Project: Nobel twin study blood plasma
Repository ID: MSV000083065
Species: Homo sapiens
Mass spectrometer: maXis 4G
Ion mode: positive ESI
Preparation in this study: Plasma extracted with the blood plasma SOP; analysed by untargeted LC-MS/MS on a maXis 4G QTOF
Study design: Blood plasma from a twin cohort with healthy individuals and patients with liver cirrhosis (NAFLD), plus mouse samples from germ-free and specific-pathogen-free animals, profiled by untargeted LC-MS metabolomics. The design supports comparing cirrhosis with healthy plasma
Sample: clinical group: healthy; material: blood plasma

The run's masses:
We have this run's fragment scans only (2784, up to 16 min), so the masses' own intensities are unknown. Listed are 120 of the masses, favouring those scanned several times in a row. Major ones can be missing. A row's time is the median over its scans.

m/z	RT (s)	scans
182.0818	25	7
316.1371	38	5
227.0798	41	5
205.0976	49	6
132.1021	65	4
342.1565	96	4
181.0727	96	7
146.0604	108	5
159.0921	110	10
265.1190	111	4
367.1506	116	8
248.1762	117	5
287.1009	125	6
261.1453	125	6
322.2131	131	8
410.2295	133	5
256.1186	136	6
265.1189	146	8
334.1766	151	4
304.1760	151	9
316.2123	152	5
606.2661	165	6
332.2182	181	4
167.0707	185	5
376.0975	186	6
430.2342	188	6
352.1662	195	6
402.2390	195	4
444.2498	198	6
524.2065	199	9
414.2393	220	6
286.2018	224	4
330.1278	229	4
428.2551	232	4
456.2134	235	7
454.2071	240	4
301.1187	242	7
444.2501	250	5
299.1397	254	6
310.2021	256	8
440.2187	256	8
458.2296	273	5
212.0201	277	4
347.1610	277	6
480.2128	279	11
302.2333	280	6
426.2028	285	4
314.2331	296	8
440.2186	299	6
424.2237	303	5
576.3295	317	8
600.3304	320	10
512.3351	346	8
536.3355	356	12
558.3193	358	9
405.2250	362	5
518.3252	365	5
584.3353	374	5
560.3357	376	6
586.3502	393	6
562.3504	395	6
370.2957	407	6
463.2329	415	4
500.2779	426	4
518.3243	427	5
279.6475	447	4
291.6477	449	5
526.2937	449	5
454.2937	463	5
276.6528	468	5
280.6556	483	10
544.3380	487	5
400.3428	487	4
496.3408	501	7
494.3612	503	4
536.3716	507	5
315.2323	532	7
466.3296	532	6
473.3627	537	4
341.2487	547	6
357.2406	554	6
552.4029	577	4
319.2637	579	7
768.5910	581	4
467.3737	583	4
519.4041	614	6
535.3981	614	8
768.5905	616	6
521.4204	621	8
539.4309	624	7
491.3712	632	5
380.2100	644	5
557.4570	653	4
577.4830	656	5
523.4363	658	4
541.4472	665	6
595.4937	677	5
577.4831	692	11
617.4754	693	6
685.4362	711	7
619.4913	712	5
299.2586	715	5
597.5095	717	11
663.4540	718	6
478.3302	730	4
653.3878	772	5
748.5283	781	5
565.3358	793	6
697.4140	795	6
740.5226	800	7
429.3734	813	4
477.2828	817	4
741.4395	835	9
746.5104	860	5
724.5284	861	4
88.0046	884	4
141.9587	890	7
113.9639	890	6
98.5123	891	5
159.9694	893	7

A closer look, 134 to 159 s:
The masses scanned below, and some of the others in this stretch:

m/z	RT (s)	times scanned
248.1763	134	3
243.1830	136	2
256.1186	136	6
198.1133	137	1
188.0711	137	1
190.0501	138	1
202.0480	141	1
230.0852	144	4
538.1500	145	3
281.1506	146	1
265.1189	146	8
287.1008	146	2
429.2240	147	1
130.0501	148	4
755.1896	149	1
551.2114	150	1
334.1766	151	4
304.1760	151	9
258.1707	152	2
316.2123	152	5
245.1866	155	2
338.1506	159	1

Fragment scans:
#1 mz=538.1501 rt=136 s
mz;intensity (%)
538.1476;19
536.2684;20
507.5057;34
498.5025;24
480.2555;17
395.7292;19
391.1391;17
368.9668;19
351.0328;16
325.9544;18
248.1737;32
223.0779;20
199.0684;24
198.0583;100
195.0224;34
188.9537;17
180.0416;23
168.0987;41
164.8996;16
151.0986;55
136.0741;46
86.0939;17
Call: [M+H]+ of C23H27N3O10S; a weak lead is COc1ccc2nc(S(=O)Cc3ncc(COC4OC(C(=O)O)C(O)C(O)C4O)c(OC)c3C)[nH]c2c1 or something close to it. A better scan would help confirm this.
Structure candidates for C23H27N3O10S [M+H]+, most likely first:
- COc1ccc2nc(S(=O)Cc3ncc(COC4OC(C(=O)O)C(O)C(O)C4O)c(OC)c3C)[nH]c2c1: 0.25
- other: 0.75
Peak formulas, by exact mass:
- 538.1476 precursor
- 391.1391 C20H23O8+ (loss of C3H5N3O2S)
- 351.0328 C13H9N3O9+•
- 223.0779 C10H13N3OS+•
- 198.0583 C9H12NO2S+
- 180.0416 C7H6N3O3+
- 168.0987 C4H14N3O4+
- 151.0986 C9H13NO+•

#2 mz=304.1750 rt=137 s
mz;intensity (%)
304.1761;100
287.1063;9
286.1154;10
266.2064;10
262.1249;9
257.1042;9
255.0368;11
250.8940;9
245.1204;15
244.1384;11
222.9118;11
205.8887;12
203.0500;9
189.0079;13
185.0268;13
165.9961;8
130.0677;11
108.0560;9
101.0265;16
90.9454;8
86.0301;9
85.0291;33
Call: Fragments with one fitting formula: 108.0560 C5H6N3+. Formula: undetermined. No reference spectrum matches.

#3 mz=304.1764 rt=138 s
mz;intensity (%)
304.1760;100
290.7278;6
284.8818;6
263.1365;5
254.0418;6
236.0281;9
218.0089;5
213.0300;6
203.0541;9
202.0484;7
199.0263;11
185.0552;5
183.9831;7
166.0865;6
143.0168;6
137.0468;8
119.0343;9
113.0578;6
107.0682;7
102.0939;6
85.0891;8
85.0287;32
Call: Fragments with one fitting formula: 119.0343 C4H7O4+, 85.0287 C4H5O2+. Formula: undetermined. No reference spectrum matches.

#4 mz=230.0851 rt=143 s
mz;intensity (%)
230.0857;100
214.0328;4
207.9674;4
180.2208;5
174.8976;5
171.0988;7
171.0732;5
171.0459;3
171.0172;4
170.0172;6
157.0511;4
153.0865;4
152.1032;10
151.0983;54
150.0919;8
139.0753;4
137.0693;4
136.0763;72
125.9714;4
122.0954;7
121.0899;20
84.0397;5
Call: Ion C10H16NO3S+, likely [M+H]+ of C10H15NO3S; structure open.

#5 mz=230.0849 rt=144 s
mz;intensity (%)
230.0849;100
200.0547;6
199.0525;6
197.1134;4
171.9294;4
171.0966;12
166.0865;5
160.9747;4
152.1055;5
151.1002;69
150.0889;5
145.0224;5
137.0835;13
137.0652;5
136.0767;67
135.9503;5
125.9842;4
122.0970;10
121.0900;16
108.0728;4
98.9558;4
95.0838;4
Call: Ion C10H16NO3S+, likely [M+H]+ of C10H15NO3S; structure open.
Peak formulas, by exact mass:
- 230.0849 precursor
- 166.0865 C9H12NO2+ (loss of CH4OS)
- 151.1002 C9H13NO+•
- 137.0835 C8H11NO+•
- 136.0767 C8H10NO+ (loss of C2H6O2S)
- 122.0970 C8H12N+ (loss of C2H4O3S)

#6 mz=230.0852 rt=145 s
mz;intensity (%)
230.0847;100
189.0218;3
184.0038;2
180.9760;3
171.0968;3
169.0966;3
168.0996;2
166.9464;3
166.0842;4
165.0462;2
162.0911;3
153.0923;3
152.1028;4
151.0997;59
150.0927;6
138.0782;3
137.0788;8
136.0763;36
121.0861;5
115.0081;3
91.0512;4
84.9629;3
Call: Ion C10H16NO3S+, likely [M+H]+ of C10H15NO3S; structure open. A better scan would help confirm this.
Peak formulas, by exact mass:
- 230.0847 precursor
- 162.0911 C10H12NO+
- 151.0997 C9H13NO+•
- 136.0763 C8H10NO+ (loss of C2H6O2S)
- 121.0861 C5H13O3+ (loss of C5H3NS)

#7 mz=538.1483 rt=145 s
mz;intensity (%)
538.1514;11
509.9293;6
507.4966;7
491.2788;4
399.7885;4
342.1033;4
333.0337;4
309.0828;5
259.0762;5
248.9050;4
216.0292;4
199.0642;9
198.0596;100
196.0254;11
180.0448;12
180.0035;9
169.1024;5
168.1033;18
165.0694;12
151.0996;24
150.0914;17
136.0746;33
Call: Best ion formula, uncertain: C23H28N3O10S+. A better scan would help confirm this.

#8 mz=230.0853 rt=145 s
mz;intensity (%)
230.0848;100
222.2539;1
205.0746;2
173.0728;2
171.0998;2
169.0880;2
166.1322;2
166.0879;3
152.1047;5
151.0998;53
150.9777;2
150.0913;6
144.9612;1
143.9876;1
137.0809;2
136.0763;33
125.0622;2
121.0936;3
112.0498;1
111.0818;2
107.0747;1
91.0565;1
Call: Ion C10H16NO3S+, likely [M+H]+ of C10H15NO3S; structure open. A better scan would help confirm this.
Peak formulas, by exact mass:
- 230.0848 precursor
- 151.0998 C9H13NO+•
- 150.0913 C9H12NO+ (loss of CH4O2S)
- 136.0763 C8H10NO+ (loss of C2H6O2S)

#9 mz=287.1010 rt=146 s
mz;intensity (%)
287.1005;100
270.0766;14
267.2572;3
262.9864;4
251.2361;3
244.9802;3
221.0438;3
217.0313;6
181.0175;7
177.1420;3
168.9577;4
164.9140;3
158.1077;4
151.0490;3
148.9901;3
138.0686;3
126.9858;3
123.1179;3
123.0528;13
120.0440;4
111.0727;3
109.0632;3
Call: Best ion formula, uncertain: C13H16N2NaO4+. A better scan would help confirm this.

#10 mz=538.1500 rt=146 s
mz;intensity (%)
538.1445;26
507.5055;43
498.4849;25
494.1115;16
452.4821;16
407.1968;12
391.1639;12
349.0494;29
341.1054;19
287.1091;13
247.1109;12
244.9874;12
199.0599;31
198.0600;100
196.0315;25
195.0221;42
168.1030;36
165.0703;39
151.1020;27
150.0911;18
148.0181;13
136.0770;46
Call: Best ion formula, uncertain: C23H28N3O10S+. A better scan would help confirm this.
Peak formulas, by exact mass:
- 538.1445 precursor
- 494.1115 C22H24NO10S+ (loss of CH4N2)
- 391.1639 C20H25NO7+•
- 349.0494 C15H13N2O6S+ (loss of C8H15NO4)
- 341.1054 C16H21O6S+ (loss of C7H7N3O4)
- 287.1091 C8H19N2O9+
- 244.9874 C7H5N2O6S+
- 199.0599 C9H11O5+
- 195.0221 C8H7N2O2S+
- 168.1030 C9H14NO2+
- 150.0911 C9H12NO+

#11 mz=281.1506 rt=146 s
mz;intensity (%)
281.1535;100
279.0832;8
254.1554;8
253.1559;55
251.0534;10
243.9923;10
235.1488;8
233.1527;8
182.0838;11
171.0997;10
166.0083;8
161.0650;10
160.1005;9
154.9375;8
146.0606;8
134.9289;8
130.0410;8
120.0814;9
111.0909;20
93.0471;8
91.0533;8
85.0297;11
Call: Neutral losses: CO to 253.1559. Fragments with one fitting formula: 120.0814 C8H10N+. Commonly read as 120.0814 (phenylalanine immonium), though other structures fit. Formula: undetermined. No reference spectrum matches.

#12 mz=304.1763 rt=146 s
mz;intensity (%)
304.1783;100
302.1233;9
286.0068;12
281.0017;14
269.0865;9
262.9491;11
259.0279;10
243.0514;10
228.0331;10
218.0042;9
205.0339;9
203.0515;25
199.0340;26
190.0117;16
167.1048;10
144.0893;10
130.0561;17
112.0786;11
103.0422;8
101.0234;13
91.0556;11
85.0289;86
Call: Fragments with one fitting formula: 101.0234 C4H5O3+, 85.0289 C4H5O2+. Formula: undetermined. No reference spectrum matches.

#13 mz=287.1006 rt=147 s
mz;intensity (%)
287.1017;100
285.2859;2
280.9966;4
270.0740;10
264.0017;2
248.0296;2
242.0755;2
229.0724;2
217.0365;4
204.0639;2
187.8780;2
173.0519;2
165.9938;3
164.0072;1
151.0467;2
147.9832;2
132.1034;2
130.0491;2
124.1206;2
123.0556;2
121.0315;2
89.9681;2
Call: Best ion formula, uncertain: C13H16N2NaO4+. A better scan would help confirm this.

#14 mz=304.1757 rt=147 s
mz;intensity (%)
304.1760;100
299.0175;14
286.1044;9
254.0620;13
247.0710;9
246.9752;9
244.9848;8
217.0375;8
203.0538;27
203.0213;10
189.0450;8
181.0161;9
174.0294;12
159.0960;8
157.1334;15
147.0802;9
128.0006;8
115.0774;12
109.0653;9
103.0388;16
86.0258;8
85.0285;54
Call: Best ion formula, uncertain: C14H26NO6+.

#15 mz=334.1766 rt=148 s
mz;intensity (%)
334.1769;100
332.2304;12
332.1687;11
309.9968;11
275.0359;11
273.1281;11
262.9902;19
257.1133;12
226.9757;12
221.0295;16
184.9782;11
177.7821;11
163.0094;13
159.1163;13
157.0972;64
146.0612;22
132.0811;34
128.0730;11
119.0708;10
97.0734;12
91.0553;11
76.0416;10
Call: Best ion formula, uncertain: C17H24N3O4+.

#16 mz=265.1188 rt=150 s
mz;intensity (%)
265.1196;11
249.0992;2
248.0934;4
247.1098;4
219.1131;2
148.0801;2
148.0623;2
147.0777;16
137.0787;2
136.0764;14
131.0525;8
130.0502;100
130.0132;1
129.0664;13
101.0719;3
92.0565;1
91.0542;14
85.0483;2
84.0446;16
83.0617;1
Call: Neutral formula C13H16N2O4 ([M+H]+); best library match Phenylacetylglutamine, SMILES N=C(O)CCC(N=C(O)Cc1ccccc1)C(=O)O.
Peak formulas, by exact mass:
- 265.1196 precursor
- 219.1131 C12H15N2O2+ (loss of CH2O2)
- 136.0764 C8H10NO+ (loss of C5H7NO3)
- 130.0502 C5H8NO3+ (loss of C8H9NO)
- 129.0664 C5H9N2O2+ (loss of C8H8O2)
- 101.0719 C4H9N2O+ (loss of C9H8O3)
- 91.0542 C7H7+ benzyl/tropylium
- 84.0446 C4H6NO+ (loss of C9H11NO3)

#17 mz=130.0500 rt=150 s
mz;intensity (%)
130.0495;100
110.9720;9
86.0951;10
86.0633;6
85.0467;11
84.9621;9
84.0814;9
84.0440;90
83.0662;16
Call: Ion C5H8NO3+, likely [M+H]+ of C5H7NO3; structure open. A better scan would help confirm this.
Structure candidates, most likely first:
- Pyroglutamic acid, O=C1CCC(C(=O)O)N1 as [M+H]+: 0.20
- 4-hydroxy-2,3-dihydro-1H-pyrrole-2-carboxylic acid, O=C(O)C1CC(O)=CN1 as [M+H]+: 0.07
- glutamic acid, NC(CCC(=O)O)C(=O)O as [M+H-H2O]+: 0.04
- 3,4-dihydro-2H-1,4-oxazine-3-carboxylic acid, O=C(O)C1COC=CN1 as [M+H]+: 0.04
- other: 0.65
Peak formulas, by exact mass:
- 130.0495 precursor
- 84.0440 C4H6NO+ (loss of CH2O2)

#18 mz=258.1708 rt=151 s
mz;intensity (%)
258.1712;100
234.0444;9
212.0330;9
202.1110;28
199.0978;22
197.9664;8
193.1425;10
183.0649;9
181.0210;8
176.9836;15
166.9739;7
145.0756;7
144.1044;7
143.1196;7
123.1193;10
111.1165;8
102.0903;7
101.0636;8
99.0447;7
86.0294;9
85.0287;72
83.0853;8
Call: Best ion formula, uncertain: C13H24NO4+.

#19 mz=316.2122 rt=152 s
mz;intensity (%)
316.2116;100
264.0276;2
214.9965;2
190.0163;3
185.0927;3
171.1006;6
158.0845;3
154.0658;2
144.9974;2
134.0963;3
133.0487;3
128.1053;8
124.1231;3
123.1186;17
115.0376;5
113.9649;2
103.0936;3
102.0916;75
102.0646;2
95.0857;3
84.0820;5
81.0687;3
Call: Ion C16H30NO5+, likely [M+H]+ of C16H29NO5; structure open. A better scan would help confirm this.
Structure candidates for C16H29NO5 [M+H]+, most likely first:
- COC(=O)CCC(=O)OCCN1C(C)(C)CC(O)CC1(C)C: 0.11
- other: 0.89
Peak formulas, by exact mass:
- 316.2116 precursor
- 102.0916 C5H12NO+

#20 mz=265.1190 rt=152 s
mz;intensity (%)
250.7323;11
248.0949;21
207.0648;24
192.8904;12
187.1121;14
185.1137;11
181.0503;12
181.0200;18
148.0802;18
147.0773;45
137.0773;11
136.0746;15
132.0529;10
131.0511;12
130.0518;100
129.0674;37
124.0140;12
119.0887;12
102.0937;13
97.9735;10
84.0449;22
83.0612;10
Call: Tentatively Phenylacetylglutamine, NC(=O)CCC(NC(=O)Cc1ccccc1)C(=O)O (C13H16N2O4, [M+H]+).

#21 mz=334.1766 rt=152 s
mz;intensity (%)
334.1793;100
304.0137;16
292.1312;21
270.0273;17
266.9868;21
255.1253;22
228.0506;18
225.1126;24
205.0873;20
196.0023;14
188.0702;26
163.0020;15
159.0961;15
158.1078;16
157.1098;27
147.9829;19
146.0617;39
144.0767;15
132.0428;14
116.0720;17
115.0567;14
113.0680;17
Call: Fragments with one fitting formula: 144.0767 C5H10N3O2+. Formula: undetermined. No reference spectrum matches.

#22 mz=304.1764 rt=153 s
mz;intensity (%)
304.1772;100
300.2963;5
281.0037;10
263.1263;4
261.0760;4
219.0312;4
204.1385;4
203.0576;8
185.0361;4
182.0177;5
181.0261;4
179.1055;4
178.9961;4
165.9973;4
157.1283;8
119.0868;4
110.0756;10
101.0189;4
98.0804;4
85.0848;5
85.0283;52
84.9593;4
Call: Ion formula C14H26NO6+; adduct and structure open. A better scan would help confirm this.
Peak formulas, by exact mass:
- 304.1772 precursor
- 204.1385 C13H18NO+
- 85.0283 C4H5O2+

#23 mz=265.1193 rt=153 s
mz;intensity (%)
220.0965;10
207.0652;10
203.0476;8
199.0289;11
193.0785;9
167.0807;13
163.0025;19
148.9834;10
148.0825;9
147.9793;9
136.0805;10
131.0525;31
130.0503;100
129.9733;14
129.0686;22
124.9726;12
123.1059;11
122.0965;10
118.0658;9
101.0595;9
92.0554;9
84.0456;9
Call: Tentatively Phenylacetylglutamine, NC(=O)CCC(NC(=O)Cc1ccccc1)C(=O)O (C13H16N2O4, [M+H]+).
Structure candidates for C13H16N2O4 [M+H]+, most likely first:
- Phenylacetylglutamine, NC(=O)CCC(NC(=O)Cc1ccccc1)C(=O)O: 0.56
- other: 0.44
Peak formulas, by exact mass:
- 220.0965 C12H14NO3+ (loss of CH3NO)
- 207.0652 C11H11O4+ (loss of C2H6N2)
- 130.0503 C5H8NO3+ (loss of C8H9NO)
- 122.0965 C8H12N+ (loss of C5H5NO4)
- 118.0658 C8H8N+ (loss of C5H9NO4)
- 101.0595 C5H9O2+ (loss of C8H8N2O2)

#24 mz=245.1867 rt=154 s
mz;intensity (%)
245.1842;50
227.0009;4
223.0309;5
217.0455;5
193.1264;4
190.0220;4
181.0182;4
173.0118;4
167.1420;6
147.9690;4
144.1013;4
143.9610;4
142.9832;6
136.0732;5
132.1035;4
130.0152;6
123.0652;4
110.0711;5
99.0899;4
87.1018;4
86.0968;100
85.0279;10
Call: Fragments with one fitting formula: 86.0968 C5H12N+. Commonly read as 86.0968 (leucine or isoleucine immonium), though other structures fit. Formula: undetermined. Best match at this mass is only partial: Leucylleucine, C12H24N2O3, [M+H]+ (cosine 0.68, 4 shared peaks).

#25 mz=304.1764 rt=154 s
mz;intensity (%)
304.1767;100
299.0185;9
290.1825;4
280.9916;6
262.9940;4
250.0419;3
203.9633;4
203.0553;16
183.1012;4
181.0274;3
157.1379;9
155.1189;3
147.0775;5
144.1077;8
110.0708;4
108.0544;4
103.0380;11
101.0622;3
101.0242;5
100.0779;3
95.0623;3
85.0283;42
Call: Ion formula C14H26NO6+; adduct and structure open. A better scan would help confirm this.
Peak formulas, by exact mass:
- 304.1767 precursor
- 203.0553 C8H11O6+ (loss of C6H15N)
- 183.1012 C10H15O3+ (loss of C4H11NO3)
- 101.0242 C4H5O3+
- 85.0283 C4H5O2+

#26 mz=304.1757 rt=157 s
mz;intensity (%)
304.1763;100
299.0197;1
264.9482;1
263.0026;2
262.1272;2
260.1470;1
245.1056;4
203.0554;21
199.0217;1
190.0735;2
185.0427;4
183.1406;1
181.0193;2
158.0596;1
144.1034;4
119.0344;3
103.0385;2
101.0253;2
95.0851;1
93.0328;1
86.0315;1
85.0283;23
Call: [M+H]+ of CAR 7:1;O2, C14H25NO6 (rule-based lipid annotation).
Peak formulas, by exact mass:
- 304.1763 precursor
- 203.0554 C8H11O6+ (loss of C6H15N)
- 158.0596 C10H8NO+
- 119.0344 C4H7O4+ (loss of C10H19NO2)
- 103.0385 C4H7O3+
- 95.0851 C7H11+
- 93.0328 C6H5O+
- 85.0283 C4H5O2+

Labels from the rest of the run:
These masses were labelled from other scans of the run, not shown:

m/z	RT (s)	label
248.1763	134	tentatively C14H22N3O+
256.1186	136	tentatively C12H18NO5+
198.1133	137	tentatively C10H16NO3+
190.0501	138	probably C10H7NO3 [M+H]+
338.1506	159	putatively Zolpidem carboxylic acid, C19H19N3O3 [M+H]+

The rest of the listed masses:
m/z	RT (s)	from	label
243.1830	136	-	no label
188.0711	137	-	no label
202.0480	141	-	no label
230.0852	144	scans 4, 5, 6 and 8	probably C10H15NO3S [M+H]+
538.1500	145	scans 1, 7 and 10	tentatively COc1ccc2nc(S(=O)Cc3ncc(COC4OC(C(=O)O)C(O)C(O)C4O)c(OC)c3C)[nH]c2c1 or an isomer, C23H27N3O10S [M+H]+
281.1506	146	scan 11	no label
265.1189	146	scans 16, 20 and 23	putatively Phenylacetylglutamine, C13H16N2O4 [M+H]+
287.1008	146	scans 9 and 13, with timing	probably [M+Na]+ of the molecule that gives 265.1189 (putatively Phenylacetylglutamine)
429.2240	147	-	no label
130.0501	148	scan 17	probably C5H7NO3 [M+H]+
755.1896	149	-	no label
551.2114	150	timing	probably [2M+Na]+ of the molecule that gives 265.1189 (putatively Phenylacetylglutamine)
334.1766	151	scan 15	tentatively C17H24N3O4+
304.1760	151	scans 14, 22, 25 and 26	CAR 7:1;O2, C14H25NO6 [M+H]+
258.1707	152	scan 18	tentatively C13H24NO4+
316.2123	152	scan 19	probably C16H29NO5 [M+H]+
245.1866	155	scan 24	no label

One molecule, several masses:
- At 146 s, 3 masses probably come from one molecule, putatively Phenylacetylglutamine (C13H16N2O4): 265.1189 [M+H]+, 287.1008 [M+Na]+ and 551.2114 [2M+Na]+.